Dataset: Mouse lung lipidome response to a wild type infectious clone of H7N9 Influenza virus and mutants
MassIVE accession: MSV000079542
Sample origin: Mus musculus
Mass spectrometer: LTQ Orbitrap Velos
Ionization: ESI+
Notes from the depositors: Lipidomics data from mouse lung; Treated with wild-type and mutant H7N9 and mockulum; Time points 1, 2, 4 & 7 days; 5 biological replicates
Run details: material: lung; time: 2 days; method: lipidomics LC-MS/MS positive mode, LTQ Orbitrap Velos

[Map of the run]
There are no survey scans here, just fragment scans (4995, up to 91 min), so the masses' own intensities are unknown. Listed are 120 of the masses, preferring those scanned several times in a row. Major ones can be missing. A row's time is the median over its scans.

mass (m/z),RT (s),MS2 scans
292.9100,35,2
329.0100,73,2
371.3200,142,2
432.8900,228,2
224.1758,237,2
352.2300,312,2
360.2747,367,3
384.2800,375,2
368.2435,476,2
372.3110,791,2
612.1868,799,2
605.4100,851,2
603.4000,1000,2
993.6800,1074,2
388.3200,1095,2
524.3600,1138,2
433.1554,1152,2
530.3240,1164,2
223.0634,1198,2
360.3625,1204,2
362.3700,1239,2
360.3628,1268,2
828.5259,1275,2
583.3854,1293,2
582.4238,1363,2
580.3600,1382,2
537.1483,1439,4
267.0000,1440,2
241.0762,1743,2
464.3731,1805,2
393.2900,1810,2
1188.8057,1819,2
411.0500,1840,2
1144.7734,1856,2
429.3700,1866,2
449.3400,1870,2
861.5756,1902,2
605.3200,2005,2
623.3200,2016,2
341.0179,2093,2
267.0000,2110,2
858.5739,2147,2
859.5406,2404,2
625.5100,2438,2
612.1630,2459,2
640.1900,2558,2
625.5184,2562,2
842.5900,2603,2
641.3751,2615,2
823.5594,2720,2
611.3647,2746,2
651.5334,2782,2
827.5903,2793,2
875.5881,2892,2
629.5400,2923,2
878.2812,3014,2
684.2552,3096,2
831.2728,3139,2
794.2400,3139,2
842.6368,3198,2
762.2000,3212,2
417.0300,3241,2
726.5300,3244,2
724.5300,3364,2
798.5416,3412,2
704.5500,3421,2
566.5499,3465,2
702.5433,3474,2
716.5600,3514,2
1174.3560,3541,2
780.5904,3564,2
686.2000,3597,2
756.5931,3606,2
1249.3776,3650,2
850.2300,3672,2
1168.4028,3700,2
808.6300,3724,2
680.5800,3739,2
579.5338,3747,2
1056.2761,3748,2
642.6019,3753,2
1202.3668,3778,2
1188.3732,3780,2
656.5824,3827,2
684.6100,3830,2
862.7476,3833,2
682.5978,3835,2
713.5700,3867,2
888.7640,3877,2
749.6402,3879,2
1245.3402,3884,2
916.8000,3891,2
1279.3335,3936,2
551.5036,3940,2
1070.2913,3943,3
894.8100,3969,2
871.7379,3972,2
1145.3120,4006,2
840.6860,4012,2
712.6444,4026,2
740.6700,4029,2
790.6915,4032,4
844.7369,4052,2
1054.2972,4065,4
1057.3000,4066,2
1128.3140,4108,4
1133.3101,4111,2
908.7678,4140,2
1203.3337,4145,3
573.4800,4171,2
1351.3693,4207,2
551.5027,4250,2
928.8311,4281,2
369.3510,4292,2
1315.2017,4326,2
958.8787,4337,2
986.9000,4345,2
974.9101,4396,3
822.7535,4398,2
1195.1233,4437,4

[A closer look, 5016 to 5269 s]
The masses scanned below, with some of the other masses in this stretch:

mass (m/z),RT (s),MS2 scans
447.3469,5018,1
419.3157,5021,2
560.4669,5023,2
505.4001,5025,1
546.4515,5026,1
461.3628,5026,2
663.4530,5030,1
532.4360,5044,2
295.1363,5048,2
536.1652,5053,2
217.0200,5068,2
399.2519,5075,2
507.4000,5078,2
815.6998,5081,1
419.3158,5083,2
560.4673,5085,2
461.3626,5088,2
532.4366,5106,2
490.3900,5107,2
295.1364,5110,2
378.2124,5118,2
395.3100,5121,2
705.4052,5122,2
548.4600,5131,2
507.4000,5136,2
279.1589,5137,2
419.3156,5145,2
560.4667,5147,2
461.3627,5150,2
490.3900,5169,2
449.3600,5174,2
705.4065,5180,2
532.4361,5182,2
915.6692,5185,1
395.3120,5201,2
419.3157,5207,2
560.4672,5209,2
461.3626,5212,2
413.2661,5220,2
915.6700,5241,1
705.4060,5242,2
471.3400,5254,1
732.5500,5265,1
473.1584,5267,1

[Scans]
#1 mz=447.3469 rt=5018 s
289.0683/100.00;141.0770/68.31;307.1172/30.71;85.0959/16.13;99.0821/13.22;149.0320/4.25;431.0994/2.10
Ion formula probably C28H47O4+. A better scan would help confirm this. Much of the strong signal is not assigned to this ion.

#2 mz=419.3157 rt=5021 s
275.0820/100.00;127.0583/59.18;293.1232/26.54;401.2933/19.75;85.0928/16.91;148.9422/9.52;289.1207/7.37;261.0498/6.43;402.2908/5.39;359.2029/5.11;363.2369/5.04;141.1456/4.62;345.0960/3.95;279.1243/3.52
Ion formula C26H43O4+; adduct and structure open. A better scan would help confirm this. Much of the strong signal is not assigned to this ion.

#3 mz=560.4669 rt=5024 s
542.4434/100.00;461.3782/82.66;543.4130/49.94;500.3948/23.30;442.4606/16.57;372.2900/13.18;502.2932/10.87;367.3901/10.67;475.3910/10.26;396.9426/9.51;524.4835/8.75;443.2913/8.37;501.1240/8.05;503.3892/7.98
Ion formula probably C35H62NO4+. A better scan would help confirm this.

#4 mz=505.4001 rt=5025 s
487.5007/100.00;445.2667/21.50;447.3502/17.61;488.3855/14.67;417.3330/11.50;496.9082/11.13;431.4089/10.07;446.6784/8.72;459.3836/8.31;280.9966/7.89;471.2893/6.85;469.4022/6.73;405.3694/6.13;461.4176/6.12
Ion formula probably C30H53N2O4+. A better scan would help confirm this.

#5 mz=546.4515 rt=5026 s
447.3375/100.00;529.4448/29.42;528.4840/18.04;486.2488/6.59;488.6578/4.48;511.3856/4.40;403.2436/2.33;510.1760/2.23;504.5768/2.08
Ion formula probably C34H60NO4+. A better scan would help confirm this.

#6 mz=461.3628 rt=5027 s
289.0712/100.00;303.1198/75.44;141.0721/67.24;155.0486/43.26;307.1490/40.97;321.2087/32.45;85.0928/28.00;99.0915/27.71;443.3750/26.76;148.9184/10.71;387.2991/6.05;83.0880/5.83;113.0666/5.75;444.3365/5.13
Ion formula C29H49O4+; adduct and structure open. A better scan would help confirm this. Much of the strong signal is not assigned to this ion.

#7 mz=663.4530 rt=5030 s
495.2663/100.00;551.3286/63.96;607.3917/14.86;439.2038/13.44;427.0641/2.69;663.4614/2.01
Likely Tris(2,4-di-tert-butylphenyl)phosphate, CC(C)(C)c1ccc(OP(=O)(Oc2ccc(C(C)(C)C)cc2C(C)(C)C)Oc2ccc(C(C)(C)C)cc2C(C)(C)C)c(C(C)(C)C)c1 (C42H63O4P, [M+H]+). Estimated probability 0.80. Class: Organic phosphoric acids and derivatives.
Ranked candidates for C42H63O4P [M+H]+:
Tris(2,4-di-tert-butylphenyl)phosphate, CC(C)(C)c1ccc(OP(=O)(Oc2ccc(C(C)(C)C)cc2C(C)(C)C)Oc2ccc(C(C)(C)C)cc2C(C)(C)C)c(C(C)(C)C)c1: 0.80
tris(3,5-ditert-butylphenyl) phosphate, CC(C)(C)c1cc(OP(=O)(Oc2cc(C(C)(C)C)cc(C(C)(C)C)c2)Oc2cc(C(C)(C)C)cc(C(C)(C)C)c2)cc(C(C)(C)C)c1: 0.04
other: 0.16
Peaks:
439.2038 C26H32O4P+
495.2663 C30H40O4P+
551.3286 C34H48O4P+
607.3917 C38H56O4P+
663.4614 C42H64O4P+ precursor

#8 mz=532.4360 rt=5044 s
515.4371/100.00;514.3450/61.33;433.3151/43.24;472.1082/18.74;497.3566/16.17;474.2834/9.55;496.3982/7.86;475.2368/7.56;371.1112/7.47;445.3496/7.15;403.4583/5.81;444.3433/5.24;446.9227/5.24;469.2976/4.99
Ion formula probably C33H58NO4+. A better scan would help confirm this.

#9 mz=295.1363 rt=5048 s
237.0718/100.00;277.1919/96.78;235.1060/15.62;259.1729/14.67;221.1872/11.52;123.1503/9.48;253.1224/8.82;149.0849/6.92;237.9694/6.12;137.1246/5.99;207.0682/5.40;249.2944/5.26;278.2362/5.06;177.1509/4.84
Reads as siloxane background ion. A better scan would help confirm this. Estimated probability 0.93.

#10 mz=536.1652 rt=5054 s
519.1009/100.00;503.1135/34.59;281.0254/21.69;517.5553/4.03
Reads as siloxane background ion. A better scan would help confirm this. Estimated probability 0.93.

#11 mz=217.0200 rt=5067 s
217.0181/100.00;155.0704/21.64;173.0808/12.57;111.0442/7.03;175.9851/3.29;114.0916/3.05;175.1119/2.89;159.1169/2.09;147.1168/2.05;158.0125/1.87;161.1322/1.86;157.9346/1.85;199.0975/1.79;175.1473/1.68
Unassigned.

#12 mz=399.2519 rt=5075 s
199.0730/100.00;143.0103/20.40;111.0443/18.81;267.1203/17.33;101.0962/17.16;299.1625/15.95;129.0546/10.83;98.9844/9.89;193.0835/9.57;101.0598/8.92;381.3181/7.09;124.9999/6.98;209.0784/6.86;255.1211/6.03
[M+H]+ of C18H39O7P; probably Tri(butoxyethyl)phosphate, CCCCOCCOP(=O)(OCCOCCCC)OCCOCCCC or a near isomer. Estimated probability 0.86. Class: Organic phosphoric acids and derivatives.
Ranked candidates for C18H39O7P [M+H]+:
Tri(butoxyethyl)phosphate, CCCCOCCOP(=O)(OCCOCCCC)OCCOCCCC: 0.44
other: 0.56
Peaks:
98.9844 H4O4P+
101.0598 C5H9O2+
101.0962 C6H13O+
111.0443 C6H7O2+
124.9999 C2H6O4P+
129.0546 C6H9O3+
143.0103 C2H8O5P+
199.0730 C6H16O5P+
299.1625 C12H28O6P+

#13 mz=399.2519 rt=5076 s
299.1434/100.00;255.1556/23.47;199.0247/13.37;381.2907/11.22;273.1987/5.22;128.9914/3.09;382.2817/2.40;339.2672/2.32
Ion formula C18H40O7P+; adduct and structure open. A better scan would help confirm this. Much of the strong signal is not assigned to this ion.

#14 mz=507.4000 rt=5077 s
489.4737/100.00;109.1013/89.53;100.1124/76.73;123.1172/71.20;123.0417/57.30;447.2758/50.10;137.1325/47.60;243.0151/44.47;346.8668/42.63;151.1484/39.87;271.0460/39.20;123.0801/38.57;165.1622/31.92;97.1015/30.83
Low-mass fragments fit 151.1484 C11H19+, 137.1325 C10H17+, 123.1172 C9H15+, 109.1013 C8H13+, 100.1124 C6H14N+, 97.1015 C7H13+.

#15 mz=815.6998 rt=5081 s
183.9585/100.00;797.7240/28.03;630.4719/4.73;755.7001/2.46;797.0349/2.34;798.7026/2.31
Ion formula probably C47H96N2O6P+. A better scan would help confirm this. Much of the strong signal is not assigned to this ion.

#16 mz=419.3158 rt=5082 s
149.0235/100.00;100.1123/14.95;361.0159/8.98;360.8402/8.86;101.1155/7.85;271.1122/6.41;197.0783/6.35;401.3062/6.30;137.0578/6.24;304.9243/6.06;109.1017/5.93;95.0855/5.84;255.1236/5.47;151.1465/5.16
[M+H]+ of C26H42O4; a weak lead is Diisononyl phthalate, CC(C)CCCCCCOC(=O)c1ccccc1C(=O)OCCCCCCC(C)C or something close to it. Estimated probability 0.55.
Ranked candidates for C26H42O4 [M+H]+:
Diisononyl phthalate, CC(C)CCCCCCOC(=O)c1ccccc1C(=O)OCCCCCCC(C)C: 0.49
other: 0.51
Peaks:
95.0855 C7H11+
109.1017 C8H13+
149.0235 C8H5O3+
401.3062 C26H41O3+

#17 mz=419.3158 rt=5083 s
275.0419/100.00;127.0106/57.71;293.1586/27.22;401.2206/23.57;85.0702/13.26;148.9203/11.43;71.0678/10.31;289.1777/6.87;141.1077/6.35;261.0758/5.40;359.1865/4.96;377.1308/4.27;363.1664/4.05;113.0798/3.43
Ion formula probably C26H43O4+. A better scan would help confirm this. Much of the strong signal is not assigned to this ion.

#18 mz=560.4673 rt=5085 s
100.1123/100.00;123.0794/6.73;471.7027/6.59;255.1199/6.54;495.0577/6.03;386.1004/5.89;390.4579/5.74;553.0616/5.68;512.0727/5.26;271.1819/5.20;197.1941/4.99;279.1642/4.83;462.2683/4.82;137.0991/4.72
Ion formula probably C35H62NO4+. Estimated probability 0.56.
Peaks:
100.1123 C6H14N+

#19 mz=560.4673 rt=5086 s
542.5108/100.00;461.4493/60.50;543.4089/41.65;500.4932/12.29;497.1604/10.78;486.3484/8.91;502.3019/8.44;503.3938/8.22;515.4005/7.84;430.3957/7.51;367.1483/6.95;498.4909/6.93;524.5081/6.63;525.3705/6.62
Ion formula probably C35H62NO4+. A better scan would help confirm this. Much of the strong signal is not assigned to this ion.

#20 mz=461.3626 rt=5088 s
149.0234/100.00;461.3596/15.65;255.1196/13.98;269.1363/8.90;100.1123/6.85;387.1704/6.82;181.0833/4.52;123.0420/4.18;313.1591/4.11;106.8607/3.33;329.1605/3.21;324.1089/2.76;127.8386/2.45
Ion formula probably C29H49O4+. The call may need more than this one scan. Estimated probability 0.53.
Peaks:
149.0234 C8H5O3+
461.3596 C29H49O4+ precursor

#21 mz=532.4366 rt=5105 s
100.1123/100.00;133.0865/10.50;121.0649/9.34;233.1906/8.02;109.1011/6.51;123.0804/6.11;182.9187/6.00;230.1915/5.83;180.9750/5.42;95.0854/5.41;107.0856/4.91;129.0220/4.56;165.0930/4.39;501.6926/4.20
Ion formula probably C33H58NO4+. A better scan would help confirm this. Estimated probability 0.85.
Peaks:
95.0854 C7H11+
100.1123 C6H14N+
107.0856 C8H11+
109.1011 C8H13+
121.0649 C8H9O+
123.0804 C8H11O+
230.1915 C16H24N+
233.1906 C16H25O+

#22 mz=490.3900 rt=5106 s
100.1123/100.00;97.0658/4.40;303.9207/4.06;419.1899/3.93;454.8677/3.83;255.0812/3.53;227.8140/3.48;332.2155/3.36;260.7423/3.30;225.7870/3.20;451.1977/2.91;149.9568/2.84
Ion formula probably C30H52NO4+. A better scan would help confirm this. Estimated probability 0.71.
Peaks:
97.0658 C6H9O+
100.1123 C6H14N+

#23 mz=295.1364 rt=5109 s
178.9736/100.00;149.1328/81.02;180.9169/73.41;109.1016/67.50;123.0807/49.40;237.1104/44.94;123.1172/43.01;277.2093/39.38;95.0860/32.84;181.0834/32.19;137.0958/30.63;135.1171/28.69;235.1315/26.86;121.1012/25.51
Reads as siloxane background ion. A better scan would help confirm this. Estimated probability 0.93.

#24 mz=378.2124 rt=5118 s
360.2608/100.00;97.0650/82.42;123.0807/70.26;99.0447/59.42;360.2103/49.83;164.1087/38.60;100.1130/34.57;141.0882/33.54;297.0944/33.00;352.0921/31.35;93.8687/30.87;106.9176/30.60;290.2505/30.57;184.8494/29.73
Ion formula probably C17H32NO8+. The call may need more than this one scan.

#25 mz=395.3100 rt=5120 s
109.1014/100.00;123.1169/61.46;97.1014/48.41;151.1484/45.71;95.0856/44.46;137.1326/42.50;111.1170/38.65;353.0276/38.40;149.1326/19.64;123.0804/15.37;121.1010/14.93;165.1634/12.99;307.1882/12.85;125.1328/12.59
Low-mass fragments fit 165.1634 C12H21+, 151.1484 C11H19+, 149.1326 C11H17+, 137.1326 C10H17+, 125.1328 C9H17+, 123.1169 C9H15+, 121.1010 C9H13+, 111.1170 C8H15+, 109.1014 C8H13+, 97.1014 C7H13+, 95.0856 C7H11+.

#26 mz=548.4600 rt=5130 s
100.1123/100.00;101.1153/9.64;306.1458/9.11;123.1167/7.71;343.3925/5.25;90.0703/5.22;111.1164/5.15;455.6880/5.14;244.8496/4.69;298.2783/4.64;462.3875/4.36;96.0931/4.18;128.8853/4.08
Low-mass fragments fit 123.1167 C9H15+, 111.1164 C8H15+, 100.1123 C6H14N+.

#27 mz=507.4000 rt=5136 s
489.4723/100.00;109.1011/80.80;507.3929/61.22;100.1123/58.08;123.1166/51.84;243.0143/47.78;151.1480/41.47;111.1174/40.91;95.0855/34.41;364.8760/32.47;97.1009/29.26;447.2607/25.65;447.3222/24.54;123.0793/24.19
Low-mass fragments fit 151.1480 C11H19+, 123.1166 C9H15+, 111.1174 C8H15+, 109.1011 C8H13+, 100.1123 C6H14N+, 97.1009 C7H13+, 95.0855 C7H11+.

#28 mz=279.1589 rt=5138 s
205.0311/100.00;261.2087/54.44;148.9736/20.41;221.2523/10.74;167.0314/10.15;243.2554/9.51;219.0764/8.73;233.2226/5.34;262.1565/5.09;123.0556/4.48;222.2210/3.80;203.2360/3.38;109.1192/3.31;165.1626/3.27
Ion formula C16H23O4+; adduct and structure open. A better scan would help confirm this. Much of the strong signal is not assigned to this ion.

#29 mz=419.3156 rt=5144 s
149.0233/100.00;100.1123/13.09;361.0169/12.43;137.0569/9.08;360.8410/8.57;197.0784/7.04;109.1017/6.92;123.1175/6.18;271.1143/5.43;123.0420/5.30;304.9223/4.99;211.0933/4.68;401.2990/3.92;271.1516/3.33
Ion formula C26H43O4+; adduct and structure open. Estimated probability 0.96. Class: Benzene and substituted derivatives. A better scan would help confirm this.
Ranked candidates for C26H42O4 [M+H]+:
Diisononyl phthalate, CC(C)CCCCCCOC(=O)c1ccccc1C(=O)OCCCCCCC(C)C: 0.06
Octyl decyl phthalate, CCCCCCCCCCOC(=O)c1ccccc1C(=O)OCCCCCCCC: 0.04
other: 0.90
Peaks:
109.1017 C8H13+
123.1175 C9H15+
149.0233 C8H5O3+

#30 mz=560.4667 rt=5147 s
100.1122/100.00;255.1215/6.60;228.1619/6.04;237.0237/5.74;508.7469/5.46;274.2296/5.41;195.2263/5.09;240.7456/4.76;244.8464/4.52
Ion formula probably C35H62NO4+. Estimated probability 0.72.
Peaks:
100.1122 C6H14N+

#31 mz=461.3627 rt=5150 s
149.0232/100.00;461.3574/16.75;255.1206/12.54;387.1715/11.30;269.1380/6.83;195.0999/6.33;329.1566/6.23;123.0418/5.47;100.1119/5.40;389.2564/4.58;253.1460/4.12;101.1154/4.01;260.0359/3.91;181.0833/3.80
C29H49O4+; most likely C29H48O4 as [M+H]+. No structure assigned. Estimated probability 0.86. Class: Benzene and substituted derivatives. A better scan would help confirm this.
Ranked candidates for C29H48O4 [M+H]+:
1-O-decyl 2-O-undecyl benzene-1,2-dicarboxylate, CCCCCCCCCCCOC(=O)c1ccccc1C(=O)OCCCCCCCCCC: 0.13
2-henicosoxycarbonylbenzoic acid, CCCCCCCCCCCCCCCCCCCCCOC(=O)c1ccccc1C(=O)O: 0.08
other: 0.79
Peaks:
149.0232 C8H5O3+

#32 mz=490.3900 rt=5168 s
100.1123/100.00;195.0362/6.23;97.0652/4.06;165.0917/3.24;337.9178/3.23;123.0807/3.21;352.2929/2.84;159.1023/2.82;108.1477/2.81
Formula candidates: C30H52NO4+, score 0.57. The first would be C30H51NO4 as [M+H]+. Under C30H52NO4+: peaks explained: 100.1123 C6H14N+, 97.0652 C6H9O+.

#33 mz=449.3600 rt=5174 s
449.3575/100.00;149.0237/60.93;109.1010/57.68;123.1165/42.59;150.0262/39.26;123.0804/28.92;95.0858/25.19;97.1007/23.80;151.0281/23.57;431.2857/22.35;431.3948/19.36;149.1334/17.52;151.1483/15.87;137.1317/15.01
Formula candidates: C26H50NaO4+, score 0.11. Low-mass fragments fit 151.1483 C11H19+, 149.1334 C11H17+, 123.1165 C9H15+, 109.1010 C8H13+, 97.1007 C7H13+, 95.0858 C7H11+.

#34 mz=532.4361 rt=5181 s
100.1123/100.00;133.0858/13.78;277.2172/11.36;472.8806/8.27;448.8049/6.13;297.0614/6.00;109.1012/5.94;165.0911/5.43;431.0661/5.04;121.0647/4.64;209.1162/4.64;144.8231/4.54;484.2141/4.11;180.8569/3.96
Formula candidates: C33H58NO4+, score 0.55. Under C33H58NO4+: fragments: 277.2172 C18H29O2+, 165.0911 C10H13O2+, 121.0647 C8H9O+, 109.1012 C8H13+, 100.1123 C6H14N+.

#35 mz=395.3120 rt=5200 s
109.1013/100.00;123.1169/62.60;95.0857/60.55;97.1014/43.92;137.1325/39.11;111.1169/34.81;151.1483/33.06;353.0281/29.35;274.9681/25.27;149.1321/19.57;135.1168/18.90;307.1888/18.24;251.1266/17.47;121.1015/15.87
Low-mass fragments fit 151.1483 C11H19+, 149.1321 C11H17+, 137.1325 C10H17+, 135.1168 C10H15+, 123.1169 C9H15+, 121.1015 C9H13+, 111.1169 C8H15+, 109.1013 C8H13+, 97.1014 C7H13+, 95.0857 C7H11+.

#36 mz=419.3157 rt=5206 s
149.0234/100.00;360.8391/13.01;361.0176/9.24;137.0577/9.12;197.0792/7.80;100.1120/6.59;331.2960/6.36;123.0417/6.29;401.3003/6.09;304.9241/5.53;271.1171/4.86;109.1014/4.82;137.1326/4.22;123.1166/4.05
[M+H]+ of C26H42O4; a weak lead is Diisononyl phthalate, CC(C)CCCCCCOC(=O)c1ccccc1C(=O)OCCCCCCC(C)C or something close to it. Estimated probability 0.50.
Peaks:
109.1014 C8H13+
123.1166 C9H15+
137.1326 C10H17+
149.0234 C8H5O3+

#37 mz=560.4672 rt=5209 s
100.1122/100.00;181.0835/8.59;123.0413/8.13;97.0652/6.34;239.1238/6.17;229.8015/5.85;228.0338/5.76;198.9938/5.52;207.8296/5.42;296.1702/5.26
Ion formula C35H62NO4+; adduct and structure open. A better scan would help confirm this. Estimated probability 0.90.
Peaks:
97.0652 C6H9O+
100.1122 C6H14N+

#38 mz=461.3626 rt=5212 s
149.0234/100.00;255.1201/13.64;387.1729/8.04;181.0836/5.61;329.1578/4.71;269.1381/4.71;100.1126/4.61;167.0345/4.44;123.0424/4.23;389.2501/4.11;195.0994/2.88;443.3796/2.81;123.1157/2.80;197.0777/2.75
C29H49O4+; most likely C29H48O4 as [M+H]+. No structure assigned. Estimated probability 0.86. Class: Benzene and substituted derivatives. A better scan would help confirm this.
Ranked candidates for C29H48O4 [M+H]+:
1-O-decyl 2-O-undecyl benzene-1,2-dicarboxylate, CCCCCCCCCCCOC(=O)c1ccccc1C(=O)OCCCCCCCCCC: 0.13
2-henicosoxycarbonylbenzoic acid, CCCCCCCCCCCCCCCCCCCCCOC(=O)c1ccccc1C(=O)O: 0.08
other: 0.79
Peaks:
149.0234 C8H5O3+
167.0345 C8H7O4+

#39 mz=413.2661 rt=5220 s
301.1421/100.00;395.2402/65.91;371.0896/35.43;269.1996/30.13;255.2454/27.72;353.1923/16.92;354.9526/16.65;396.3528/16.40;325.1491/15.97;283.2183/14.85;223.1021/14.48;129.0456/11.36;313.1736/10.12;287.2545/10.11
Ion formula probably C24H38NaO4+.

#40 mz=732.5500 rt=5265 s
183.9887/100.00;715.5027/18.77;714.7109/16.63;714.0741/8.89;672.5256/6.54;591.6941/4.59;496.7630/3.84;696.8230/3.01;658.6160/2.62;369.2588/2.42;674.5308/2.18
Formula candidates: C40H79NO8P+, score 0.10.

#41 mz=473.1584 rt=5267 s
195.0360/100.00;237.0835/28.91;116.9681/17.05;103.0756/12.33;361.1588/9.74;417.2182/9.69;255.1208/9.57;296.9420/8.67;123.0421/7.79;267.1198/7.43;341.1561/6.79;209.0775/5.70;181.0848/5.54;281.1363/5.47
Low-mass fragments fit 103.0756 C5H11O2+.

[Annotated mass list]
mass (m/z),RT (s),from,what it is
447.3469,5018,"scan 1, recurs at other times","tentatively C28H47O4+ (the spectrum may be mixed) (perhaps background, or a peak's tail)"
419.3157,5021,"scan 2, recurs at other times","probably C26H43O4+ (the spectrum may be mixed) (perhaps background, or a peak's tail)"
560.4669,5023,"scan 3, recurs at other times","tentatively C35H62NO4+ (perhaps background, or a peak's tail)"
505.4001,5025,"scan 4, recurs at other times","tentatively C30H53N2O4+ (perhaps background, or a peak's tail)"
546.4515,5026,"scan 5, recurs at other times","tentatively C34H60NO4+ (perhaps background, or a peak's tail)"
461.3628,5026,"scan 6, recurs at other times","probably C29H49O4+ (the spectrum may be mixed) (perhaps background, or a peak's tail)"
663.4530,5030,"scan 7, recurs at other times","likely Tris(2,4-di-tert-butylphenyl)phosphate, C42H63O4P [M+H]+, usually a lab contaminant (perhaps background, or a peak's tail)"
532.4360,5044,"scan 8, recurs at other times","tentatively C33H58NO4+ (perhaps background, or a peak's tail)"
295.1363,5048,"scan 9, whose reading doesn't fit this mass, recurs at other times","unknown (perhaps background, or a peak's tail)"
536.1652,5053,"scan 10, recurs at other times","probably a siloxane background ion (perhaps background, or a peak's tail)"
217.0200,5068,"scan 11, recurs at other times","unknown (perhaps background, or a peak's tail)"
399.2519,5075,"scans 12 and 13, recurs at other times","likely Tri(butoxyethyl)phosphate or an isomer, C18H39O7P [M+H]+, usually a lab contaminant (perhaps background, or a peak's tail)"
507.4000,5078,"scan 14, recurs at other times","unknown (perhaps background, or a peak's tail)"
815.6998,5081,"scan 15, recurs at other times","tentatively C47H96N2O6P+ (the spectrum may be mixed) (perhaps background, or a peak's tail)"
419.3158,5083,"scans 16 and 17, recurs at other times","tentatively Diisononyl phthalate or an isomer, C26H42O4 [M+H]+, usually a lab contaminant (perhaps background, or a peak's tail)"
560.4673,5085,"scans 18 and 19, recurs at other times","tentatively C35H62NO4+ (perhaps background, or a peak's tail)"
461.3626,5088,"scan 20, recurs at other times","tentatively C29H49O4+ (perhaps background, or a peak's tail)"
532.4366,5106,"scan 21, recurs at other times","tentatively C33H58NO4+ (perhaps background, or a peak's tail)"
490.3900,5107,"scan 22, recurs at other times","tentatively C30H52NO4+ (perhaps background, or a peak's tail)"
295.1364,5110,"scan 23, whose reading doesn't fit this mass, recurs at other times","unknown (perhaps background, or a peak's tail)"
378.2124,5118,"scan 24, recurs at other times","tentatively C17H32NO8+ (perhaps background, or a peak's tail)"
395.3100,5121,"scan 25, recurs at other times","unknown (perhaps background, or a peak's tail)"
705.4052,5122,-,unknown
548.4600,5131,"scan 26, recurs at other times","unknown (perhaps background, or a peak's tail)"
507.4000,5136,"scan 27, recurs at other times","unknown (perhaps background, or a peak's tail)"
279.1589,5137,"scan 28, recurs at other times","probably C16H23O4+ (the spectrum may be mixed) (perhaps background, or a peak's tail)"
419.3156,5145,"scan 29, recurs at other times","probably C26H43O4+ (perhaps background, or a peak's tail)"
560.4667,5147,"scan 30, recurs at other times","tentatively C35H62NO4+ (perhaps background, or a peak's tail)"
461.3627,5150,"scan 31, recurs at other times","probably C29H48O4 [M+H]+ (perhaps background, or a peak's tail)"
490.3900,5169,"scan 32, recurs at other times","unknown (perhaps background, or a peak's tail)"
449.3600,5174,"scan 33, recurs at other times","unknown (perhaps background, or a peak's tail)"
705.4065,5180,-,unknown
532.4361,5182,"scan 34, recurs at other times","unknown (perhaps background, or a peak's tail)"
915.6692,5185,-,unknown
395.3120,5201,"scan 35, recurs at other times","unknown (perhaps background, or a peak's tail)"
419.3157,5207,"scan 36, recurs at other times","tentatively Diisononyl phthalate or an isomer, C26H42O4 [M+H]+, usually a lab contaminant (perhaps background, or a peak's tail)"
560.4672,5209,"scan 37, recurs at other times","probably C35H62NO4+ (perhaps background, or a peak's tail)"
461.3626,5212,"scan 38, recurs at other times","probably C29H48O4 [M+H]+ (perhaps background, or a peak's tail)"
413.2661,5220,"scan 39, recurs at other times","tentatively C24H38NaO4+ (perhaps background, or a peak's tail)"
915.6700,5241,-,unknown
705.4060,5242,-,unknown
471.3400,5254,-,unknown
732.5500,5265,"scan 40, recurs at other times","unknown (perhaps background, or a peak's tail)"
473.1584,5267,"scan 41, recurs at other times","unknown (perhaps background, or a peak's tail)"